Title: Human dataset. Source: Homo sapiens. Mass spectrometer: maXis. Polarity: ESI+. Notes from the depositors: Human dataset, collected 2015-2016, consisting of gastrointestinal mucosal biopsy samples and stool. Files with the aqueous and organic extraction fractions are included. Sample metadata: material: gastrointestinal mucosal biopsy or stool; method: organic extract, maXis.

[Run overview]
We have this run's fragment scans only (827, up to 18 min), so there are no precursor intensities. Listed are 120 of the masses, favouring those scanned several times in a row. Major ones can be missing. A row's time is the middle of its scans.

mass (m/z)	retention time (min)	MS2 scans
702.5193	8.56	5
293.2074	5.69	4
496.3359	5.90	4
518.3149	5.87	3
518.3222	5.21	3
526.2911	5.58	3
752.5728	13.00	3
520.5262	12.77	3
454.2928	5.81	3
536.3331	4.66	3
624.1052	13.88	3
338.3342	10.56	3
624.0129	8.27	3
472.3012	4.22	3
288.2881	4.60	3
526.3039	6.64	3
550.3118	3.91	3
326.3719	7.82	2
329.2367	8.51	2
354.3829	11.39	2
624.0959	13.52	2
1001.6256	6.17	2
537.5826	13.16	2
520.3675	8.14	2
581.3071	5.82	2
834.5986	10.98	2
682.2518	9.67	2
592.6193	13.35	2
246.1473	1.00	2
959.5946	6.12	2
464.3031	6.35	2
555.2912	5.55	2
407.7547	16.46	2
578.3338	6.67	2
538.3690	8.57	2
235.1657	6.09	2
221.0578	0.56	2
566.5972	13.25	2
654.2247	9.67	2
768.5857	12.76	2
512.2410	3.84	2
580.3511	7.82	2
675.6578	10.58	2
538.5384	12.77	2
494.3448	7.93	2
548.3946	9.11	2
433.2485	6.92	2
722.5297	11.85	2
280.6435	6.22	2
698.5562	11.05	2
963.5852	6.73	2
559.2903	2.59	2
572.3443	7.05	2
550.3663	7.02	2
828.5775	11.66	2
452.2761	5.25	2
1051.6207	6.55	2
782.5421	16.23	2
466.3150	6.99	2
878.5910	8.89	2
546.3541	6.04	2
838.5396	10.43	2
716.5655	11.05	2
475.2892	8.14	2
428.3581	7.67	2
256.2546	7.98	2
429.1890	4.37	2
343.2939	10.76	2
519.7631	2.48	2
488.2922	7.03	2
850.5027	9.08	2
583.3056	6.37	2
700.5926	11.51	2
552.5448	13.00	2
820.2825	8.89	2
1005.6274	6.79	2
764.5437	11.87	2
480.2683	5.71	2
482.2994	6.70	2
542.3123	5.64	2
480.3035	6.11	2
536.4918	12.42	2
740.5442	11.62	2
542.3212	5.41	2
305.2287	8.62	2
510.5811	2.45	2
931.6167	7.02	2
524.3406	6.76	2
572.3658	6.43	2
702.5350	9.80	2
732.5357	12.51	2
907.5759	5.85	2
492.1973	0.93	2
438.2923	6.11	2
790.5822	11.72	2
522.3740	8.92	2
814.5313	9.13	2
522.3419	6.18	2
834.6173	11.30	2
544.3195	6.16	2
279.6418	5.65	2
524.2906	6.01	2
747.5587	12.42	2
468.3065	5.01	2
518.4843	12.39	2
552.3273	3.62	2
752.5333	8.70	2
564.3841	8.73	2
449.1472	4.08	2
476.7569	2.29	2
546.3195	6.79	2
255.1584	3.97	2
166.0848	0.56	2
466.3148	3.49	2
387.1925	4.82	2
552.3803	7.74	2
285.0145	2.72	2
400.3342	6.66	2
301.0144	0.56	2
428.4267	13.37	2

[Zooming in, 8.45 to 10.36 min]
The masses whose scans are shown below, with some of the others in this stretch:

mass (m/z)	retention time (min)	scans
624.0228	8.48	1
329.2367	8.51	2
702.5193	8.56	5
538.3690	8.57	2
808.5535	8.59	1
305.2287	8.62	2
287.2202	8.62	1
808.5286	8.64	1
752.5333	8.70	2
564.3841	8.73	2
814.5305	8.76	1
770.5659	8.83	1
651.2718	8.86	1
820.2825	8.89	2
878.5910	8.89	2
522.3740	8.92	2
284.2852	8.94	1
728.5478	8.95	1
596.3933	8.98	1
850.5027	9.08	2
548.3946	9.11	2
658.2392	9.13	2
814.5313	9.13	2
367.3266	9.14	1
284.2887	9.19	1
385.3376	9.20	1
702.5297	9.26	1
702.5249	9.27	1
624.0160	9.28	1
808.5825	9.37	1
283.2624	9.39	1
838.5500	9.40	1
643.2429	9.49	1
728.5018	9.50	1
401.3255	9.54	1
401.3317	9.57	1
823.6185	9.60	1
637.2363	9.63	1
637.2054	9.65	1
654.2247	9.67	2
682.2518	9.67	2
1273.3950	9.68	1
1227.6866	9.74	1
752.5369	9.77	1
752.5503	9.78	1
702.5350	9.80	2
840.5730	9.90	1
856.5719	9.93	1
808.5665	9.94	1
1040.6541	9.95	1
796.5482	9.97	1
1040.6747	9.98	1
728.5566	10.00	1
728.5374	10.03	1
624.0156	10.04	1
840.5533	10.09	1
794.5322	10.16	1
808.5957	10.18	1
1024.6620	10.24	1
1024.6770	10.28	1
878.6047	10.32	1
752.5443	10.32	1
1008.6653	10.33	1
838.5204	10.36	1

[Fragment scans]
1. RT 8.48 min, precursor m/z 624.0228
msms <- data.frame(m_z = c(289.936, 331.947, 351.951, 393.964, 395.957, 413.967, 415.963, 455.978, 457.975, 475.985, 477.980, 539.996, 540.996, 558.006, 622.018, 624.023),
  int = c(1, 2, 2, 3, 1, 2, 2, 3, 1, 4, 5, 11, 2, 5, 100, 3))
Reads as inorganic or metal-containing ion. A better scan would help confirm this. Estimated probability 0.78.

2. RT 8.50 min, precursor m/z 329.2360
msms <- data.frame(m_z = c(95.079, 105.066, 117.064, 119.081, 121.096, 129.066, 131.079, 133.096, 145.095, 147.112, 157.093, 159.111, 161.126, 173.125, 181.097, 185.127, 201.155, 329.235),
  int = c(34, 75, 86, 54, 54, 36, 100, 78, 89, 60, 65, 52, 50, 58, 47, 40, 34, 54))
By mass alone: 117.064 C4H9N2O2+.

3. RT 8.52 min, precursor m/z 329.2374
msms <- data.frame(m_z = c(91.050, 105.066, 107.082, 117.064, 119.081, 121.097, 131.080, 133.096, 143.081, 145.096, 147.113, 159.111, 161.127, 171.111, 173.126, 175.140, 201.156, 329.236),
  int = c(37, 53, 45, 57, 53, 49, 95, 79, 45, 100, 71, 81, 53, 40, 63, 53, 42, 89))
By mass alone: 117.064 C4H9N2O2+.

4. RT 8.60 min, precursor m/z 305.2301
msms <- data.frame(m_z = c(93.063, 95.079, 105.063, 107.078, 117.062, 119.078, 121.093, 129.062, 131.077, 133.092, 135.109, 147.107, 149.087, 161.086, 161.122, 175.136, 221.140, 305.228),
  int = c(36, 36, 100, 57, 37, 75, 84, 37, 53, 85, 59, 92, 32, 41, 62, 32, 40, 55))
Not annotated.

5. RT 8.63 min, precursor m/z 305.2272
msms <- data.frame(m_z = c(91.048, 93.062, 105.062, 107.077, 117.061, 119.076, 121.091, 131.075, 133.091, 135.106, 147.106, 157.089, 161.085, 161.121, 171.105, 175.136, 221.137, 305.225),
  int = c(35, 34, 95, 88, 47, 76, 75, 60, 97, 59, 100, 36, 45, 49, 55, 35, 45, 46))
No annotation.

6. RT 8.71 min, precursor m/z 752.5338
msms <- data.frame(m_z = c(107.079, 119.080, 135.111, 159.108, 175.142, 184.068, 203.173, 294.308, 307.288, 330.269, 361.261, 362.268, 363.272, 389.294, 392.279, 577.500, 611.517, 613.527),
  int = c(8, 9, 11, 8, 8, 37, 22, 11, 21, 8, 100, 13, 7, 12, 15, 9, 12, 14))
Mass differences fit C2H8NO4P to 611.517. By mass alone: 135.111 C5H15N2O2+, 119.080 C4H11N2O2+.

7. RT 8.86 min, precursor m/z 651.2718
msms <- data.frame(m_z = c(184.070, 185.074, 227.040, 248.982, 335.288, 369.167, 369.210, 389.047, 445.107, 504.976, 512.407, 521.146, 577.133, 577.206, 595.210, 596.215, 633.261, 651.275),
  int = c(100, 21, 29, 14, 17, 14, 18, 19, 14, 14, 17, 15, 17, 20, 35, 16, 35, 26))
Mass differences fit H2O to 633.261, C4H8 to 595.210.

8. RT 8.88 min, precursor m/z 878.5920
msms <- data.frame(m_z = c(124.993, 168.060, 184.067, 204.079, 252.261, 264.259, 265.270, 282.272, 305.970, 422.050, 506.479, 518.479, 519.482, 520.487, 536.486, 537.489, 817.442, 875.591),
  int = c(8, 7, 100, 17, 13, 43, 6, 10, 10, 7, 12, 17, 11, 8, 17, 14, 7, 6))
Ion formula probably C47H86NNaO10P+. This ion alone may not settle the call.

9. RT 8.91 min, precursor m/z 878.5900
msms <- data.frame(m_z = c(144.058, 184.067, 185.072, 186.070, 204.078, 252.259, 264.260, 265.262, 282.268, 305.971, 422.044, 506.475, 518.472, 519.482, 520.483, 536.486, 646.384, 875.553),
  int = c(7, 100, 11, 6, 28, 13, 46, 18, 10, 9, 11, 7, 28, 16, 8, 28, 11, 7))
Ion formula probably C47H86NNaO10P+. This ion alone may not settle the call.

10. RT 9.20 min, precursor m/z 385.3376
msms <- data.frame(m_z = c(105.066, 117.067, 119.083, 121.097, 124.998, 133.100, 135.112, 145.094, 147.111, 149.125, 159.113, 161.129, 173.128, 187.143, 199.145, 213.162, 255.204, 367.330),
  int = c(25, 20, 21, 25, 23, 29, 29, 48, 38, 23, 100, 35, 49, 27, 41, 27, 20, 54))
By mass alone: 147.111 C6H15N2O2+, 135.112 C5H15N2O2+, 133.100 C10H13+.

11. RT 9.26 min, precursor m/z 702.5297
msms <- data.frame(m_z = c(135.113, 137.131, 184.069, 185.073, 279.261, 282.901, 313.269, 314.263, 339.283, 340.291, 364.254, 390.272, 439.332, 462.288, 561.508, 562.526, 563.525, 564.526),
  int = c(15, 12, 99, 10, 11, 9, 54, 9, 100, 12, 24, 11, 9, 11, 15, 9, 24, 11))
Mass differences fit C2H8NO4P to 561.508.

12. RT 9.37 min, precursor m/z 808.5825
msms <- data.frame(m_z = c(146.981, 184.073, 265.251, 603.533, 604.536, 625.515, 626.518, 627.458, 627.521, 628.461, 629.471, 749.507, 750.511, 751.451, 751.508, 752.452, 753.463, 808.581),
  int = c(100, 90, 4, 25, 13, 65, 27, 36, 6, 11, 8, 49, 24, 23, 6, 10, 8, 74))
Ion formula C46H83NO8P+; adduct and structure open. Estimated probability 0.92. Likely class: Glycerophospholipids. A better scan would help confirm this.
Annotated peaks:
603.533 C39H71O4+
604.536 C35H75NO4P+
749.507 C43H74O8P+ (C3H9N lost)
808.581 C46H83NO8P+ precursor

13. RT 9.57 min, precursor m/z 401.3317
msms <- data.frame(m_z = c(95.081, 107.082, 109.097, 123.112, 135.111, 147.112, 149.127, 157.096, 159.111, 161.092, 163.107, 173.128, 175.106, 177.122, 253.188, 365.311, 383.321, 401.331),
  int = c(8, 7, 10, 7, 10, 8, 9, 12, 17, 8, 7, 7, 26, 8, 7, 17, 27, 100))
Mass differences fit H2O to 383.321, 2 H2O to 365.311. By mass alone: 149.127 C6H17N2O2+, 135.111 C5H15N2O2+.

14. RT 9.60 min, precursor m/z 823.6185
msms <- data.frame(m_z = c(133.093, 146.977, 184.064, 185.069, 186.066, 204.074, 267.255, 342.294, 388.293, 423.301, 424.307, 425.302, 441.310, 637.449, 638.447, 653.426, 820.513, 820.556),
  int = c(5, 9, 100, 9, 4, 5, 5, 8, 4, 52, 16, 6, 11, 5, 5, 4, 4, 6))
Ion formula probably C46H88NaO10+. A better scan would help confirm this. Much of the strong signal is not assigned to this ion.

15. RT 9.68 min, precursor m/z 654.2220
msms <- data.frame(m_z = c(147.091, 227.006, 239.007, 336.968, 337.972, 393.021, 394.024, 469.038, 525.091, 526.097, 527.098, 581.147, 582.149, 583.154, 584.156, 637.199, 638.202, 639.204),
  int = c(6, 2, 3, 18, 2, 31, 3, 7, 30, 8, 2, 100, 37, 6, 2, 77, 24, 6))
Ranked ion formulas (unconfirmed): C34H37N3NaO7S+ 0.19; C30H38F2N3O9S+ 0.15; C32H36N3O12+ 0.09.

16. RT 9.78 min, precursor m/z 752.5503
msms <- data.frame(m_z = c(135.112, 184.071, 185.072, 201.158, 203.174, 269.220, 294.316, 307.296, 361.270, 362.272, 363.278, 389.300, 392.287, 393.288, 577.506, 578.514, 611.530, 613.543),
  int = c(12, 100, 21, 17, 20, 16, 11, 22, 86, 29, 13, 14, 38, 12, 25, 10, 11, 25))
Ion formula probably C43H79NO7P+. Estimated probability 0.89. Likely class: Glycerophospholipids. A better scan would help confirm this.
Annotated peaks:
294.316 C20H40N+
307.296 C21H39O+
361.270 C23H37O3+
389.300 C25H41O3+
578.514 C36H68NO4+

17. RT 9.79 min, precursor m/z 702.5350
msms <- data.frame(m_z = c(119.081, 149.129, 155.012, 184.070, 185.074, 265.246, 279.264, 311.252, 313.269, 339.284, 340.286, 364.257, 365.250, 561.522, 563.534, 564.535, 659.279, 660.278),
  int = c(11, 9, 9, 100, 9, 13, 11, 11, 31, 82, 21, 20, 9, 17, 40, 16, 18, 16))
Ion formula probably C39H77NO7P+. A better scan would help confirm this.

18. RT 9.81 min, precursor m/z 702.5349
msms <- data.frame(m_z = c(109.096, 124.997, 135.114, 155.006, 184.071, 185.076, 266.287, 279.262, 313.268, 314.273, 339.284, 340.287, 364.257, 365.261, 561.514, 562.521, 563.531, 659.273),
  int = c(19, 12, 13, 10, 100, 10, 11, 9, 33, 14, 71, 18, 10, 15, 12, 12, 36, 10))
Ion formula probably C39H77NO7P+. A better scan would help confirm this.

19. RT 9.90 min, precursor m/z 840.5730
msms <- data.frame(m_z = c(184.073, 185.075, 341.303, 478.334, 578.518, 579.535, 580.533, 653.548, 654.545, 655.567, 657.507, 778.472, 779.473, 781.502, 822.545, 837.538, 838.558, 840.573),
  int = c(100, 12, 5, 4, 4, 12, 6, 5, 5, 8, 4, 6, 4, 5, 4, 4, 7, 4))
Probably PC 38:5;O2, C46H82NO10P, as [M+H]+. Estimated probability 0.76.
Annotated peaks:
341.303 C21H41O3+
655.567 C43H75O4+
781.502 C43H74O10P+ (C3H9N lost)
840.573 C46H83NO10P+ precursor

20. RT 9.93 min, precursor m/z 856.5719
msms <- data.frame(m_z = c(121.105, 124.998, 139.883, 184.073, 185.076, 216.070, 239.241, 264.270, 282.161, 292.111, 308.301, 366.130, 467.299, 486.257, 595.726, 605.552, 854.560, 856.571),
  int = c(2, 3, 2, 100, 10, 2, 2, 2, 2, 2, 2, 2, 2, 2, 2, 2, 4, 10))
Ion formula probably C46H83NO11P+. Estimated probability 0.64.

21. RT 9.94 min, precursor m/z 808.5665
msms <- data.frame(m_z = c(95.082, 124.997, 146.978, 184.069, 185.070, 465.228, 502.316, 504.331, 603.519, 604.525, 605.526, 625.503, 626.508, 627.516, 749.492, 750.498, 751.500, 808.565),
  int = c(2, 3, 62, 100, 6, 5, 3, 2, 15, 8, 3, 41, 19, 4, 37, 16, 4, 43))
C42H83NO11P+; most likely C42H82NO11P as [M+H]+. No structure assigned. A better scan would help confirm this. Estimated probability 0.72.
Structure candidates for C42H82NO11P [M+H]+, most likely first:
CCCCCCCCCCCCCCCC(=O)OCC(COP(=O)([O-])OCC[N+](C)(C)C)OC(=O)CCCCCCCC1OOC(CCCCCCCC)O1 (0.28)
other (0.72)
Annotated peaks:
604.525 C38H70NO4+
627.516 C37H71O7+
749.492 C39H74O11P+ (C3H9N lost)

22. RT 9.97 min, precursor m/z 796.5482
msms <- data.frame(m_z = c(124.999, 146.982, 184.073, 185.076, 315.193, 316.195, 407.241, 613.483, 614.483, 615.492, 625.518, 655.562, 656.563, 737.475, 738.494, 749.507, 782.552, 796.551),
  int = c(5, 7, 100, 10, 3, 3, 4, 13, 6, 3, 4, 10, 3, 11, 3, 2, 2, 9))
Ion formula probably C44H79NO9P+. A better scan would help confirm this. Estimated probability 0.72.
Annotated peaks:
124.999 C2H6O4P+
655.562 C43H75O4+
737.475 C41H70O9P+ (C3H9N lost)
796.551 C44H79NO9P+ precursor

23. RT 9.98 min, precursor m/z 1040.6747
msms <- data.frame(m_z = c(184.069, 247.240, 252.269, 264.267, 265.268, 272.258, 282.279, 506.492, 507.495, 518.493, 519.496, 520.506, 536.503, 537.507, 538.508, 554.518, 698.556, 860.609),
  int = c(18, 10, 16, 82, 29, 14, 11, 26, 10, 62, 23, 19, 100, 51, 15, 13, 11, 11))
Ion formula probably C52H98NO19+. Estimated probability 0.59.
Annotated peaks:
247.240 C18H31+
252.269 C17H34N+
264.267 C18H34N+
272.258 C16H34NO2+
282.279 C18H36NO+
506.492 C33H64NO2+
518.493 C34H64NO2+
698.556 C40H76NO8+
860.609 C46H86NO13+

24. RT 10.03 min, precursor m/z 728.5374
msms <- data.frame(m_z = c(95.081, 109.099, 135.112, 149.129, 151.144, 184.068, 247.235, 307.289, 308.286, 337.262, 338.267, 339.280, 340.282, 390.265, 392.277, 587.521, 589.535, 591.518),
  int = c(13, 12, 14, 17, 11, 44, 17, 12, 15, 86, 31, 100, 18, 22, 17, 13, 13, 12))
Mass differences fit C2H8NO4P to 587.521.

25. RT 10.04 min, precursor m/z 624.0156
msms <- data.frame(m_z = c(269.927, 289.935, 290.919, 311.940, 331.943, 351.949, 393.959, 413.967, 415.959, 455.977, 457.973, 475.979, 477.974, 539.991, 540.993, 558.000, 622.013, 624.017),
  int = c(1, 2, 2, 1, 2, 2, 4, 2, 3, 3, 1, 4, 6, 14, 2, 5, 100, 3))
Reads as inorganic or metal-containing ion. Estimated probability 0.80.

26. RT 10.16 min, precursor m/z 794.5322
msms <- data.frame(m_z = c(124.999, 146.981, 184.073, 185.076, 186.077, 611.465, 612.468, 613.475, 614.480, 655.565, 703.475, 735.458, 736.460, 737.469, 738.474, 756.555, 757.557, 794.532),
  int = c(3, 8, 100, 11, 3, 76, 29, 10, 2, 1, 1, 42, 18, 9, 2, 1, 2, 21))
Ion formula probably C42H78NNaO9P+. A better scan would help confirm this. Estimated probability 0.62.
Annotated peaks:
146.981 C2H5NaO4P+
735.458 C39H69NaO9P+ (C3H9N lost)
737.469 C39H71NaO9P+ (C3H7N lost)
794.532 C42H78NNaO9P+ precursor

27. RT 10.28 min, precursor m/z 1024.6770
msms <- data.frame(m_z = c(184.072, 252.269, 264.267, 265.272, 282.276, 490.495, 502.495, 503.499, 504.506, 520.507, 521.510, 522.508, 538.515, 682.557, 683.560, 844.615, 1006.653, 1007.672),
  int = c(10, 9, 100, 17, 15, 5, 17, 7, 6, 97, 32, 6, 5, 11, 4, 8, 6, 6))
Ion formula C52H98NO18+; adduct and structure open. A better scan would help confirm this. Much of the strong signal is not assigned to this ion.

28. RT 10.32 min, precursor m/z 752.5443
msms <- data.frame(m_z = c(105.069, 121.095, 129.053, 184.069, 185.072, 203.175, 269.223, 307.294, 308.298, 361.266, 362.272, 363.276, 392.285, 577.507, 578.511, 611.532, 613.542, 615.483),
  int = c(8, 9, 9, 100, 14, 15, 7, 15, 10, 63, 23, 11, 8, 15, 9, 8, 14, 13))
By mass alone: 105.069 C8H9+.

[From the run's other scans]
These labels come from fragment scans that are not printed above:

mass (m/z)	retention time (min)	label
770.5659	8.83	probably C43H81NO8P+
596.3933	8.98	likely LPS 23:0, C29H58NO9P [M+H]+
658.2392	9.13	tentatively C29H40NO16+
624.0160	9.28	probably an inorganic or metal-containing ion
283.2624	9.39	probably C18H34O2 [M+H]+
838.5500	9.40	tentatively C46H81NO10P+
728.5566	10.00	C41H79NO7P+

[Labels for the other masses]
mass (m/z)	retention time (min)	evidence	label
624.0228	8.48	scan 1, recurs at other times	probably an inorganic or metal-containing ion (perhaps background, or a peak's tail)
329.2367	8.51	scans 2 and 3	unlabelled
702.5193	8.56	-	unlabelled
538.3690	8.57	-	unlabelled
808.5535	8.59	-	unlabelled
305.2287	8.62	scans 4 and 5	unlabelled
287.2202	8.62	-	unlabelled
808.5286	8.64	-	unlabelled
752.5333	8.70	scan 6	unlabelled
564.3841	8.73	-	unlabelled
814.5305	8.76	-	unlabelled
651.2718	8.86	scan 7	unlabelled
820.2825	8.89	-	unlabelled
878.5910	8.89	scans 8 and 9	tentatively C47H86NNaO10P+
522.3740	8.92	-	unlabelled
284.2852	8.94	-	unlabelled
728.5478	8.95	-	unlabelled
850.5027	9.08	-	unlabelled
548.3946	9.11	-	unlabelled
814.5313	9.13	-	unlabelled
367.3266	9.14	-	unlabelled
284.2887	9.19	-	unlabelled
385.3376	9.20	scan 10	unlabelled
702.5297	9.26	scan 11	unlabelled
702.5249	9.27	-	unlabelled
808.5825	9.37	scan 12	probably C46H83NO8P+
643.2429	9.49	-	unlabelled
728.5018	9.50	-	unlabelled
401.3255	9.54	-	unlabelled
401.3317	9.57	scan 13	unlabelled
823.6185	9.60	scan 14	tentatively C46H88NaO10+ (the spectrum may be mixed)
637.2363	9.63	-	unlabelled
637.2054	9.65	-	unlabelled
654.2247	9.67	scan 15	unlabelled
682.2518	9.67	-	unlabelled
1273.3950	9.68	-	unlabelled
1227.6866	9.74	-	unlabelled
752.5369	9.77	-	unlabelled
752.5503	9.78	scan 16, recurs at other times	tentatively C43H79NO7P+ (perhaps background, or a peak's tail)
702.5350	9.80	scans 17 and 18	tentatively C39H77NO7P+
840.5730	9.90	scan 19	likely PC 38:5;O2, C46H82NO10P [M+H]+
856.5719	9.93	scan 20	tentatively C46H83NO11P+
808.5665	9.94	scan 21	probably C42H82NO11P [M+H]+
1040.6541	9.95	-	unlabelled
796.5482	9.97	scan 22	tentatively C44H79NO9P+
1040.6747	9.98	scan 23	tentatively C52H98NO19+
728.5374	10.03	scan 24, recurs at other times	unlabelled (perhaps background, or a peak's tail)
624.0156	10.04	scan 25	probably an inorganic or metal-containing ion
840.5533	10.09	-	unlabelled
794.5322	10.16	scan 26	tentatively C42H78NNaO9P+
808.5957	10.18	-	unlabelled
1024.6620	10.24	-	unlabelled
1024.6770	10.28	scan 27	probably C52H98NO18+ (the spectrum may be mixed)
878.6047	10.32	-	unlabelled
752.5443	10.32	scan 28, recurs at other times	unlabelled (perhaps background, or a peak's tail)
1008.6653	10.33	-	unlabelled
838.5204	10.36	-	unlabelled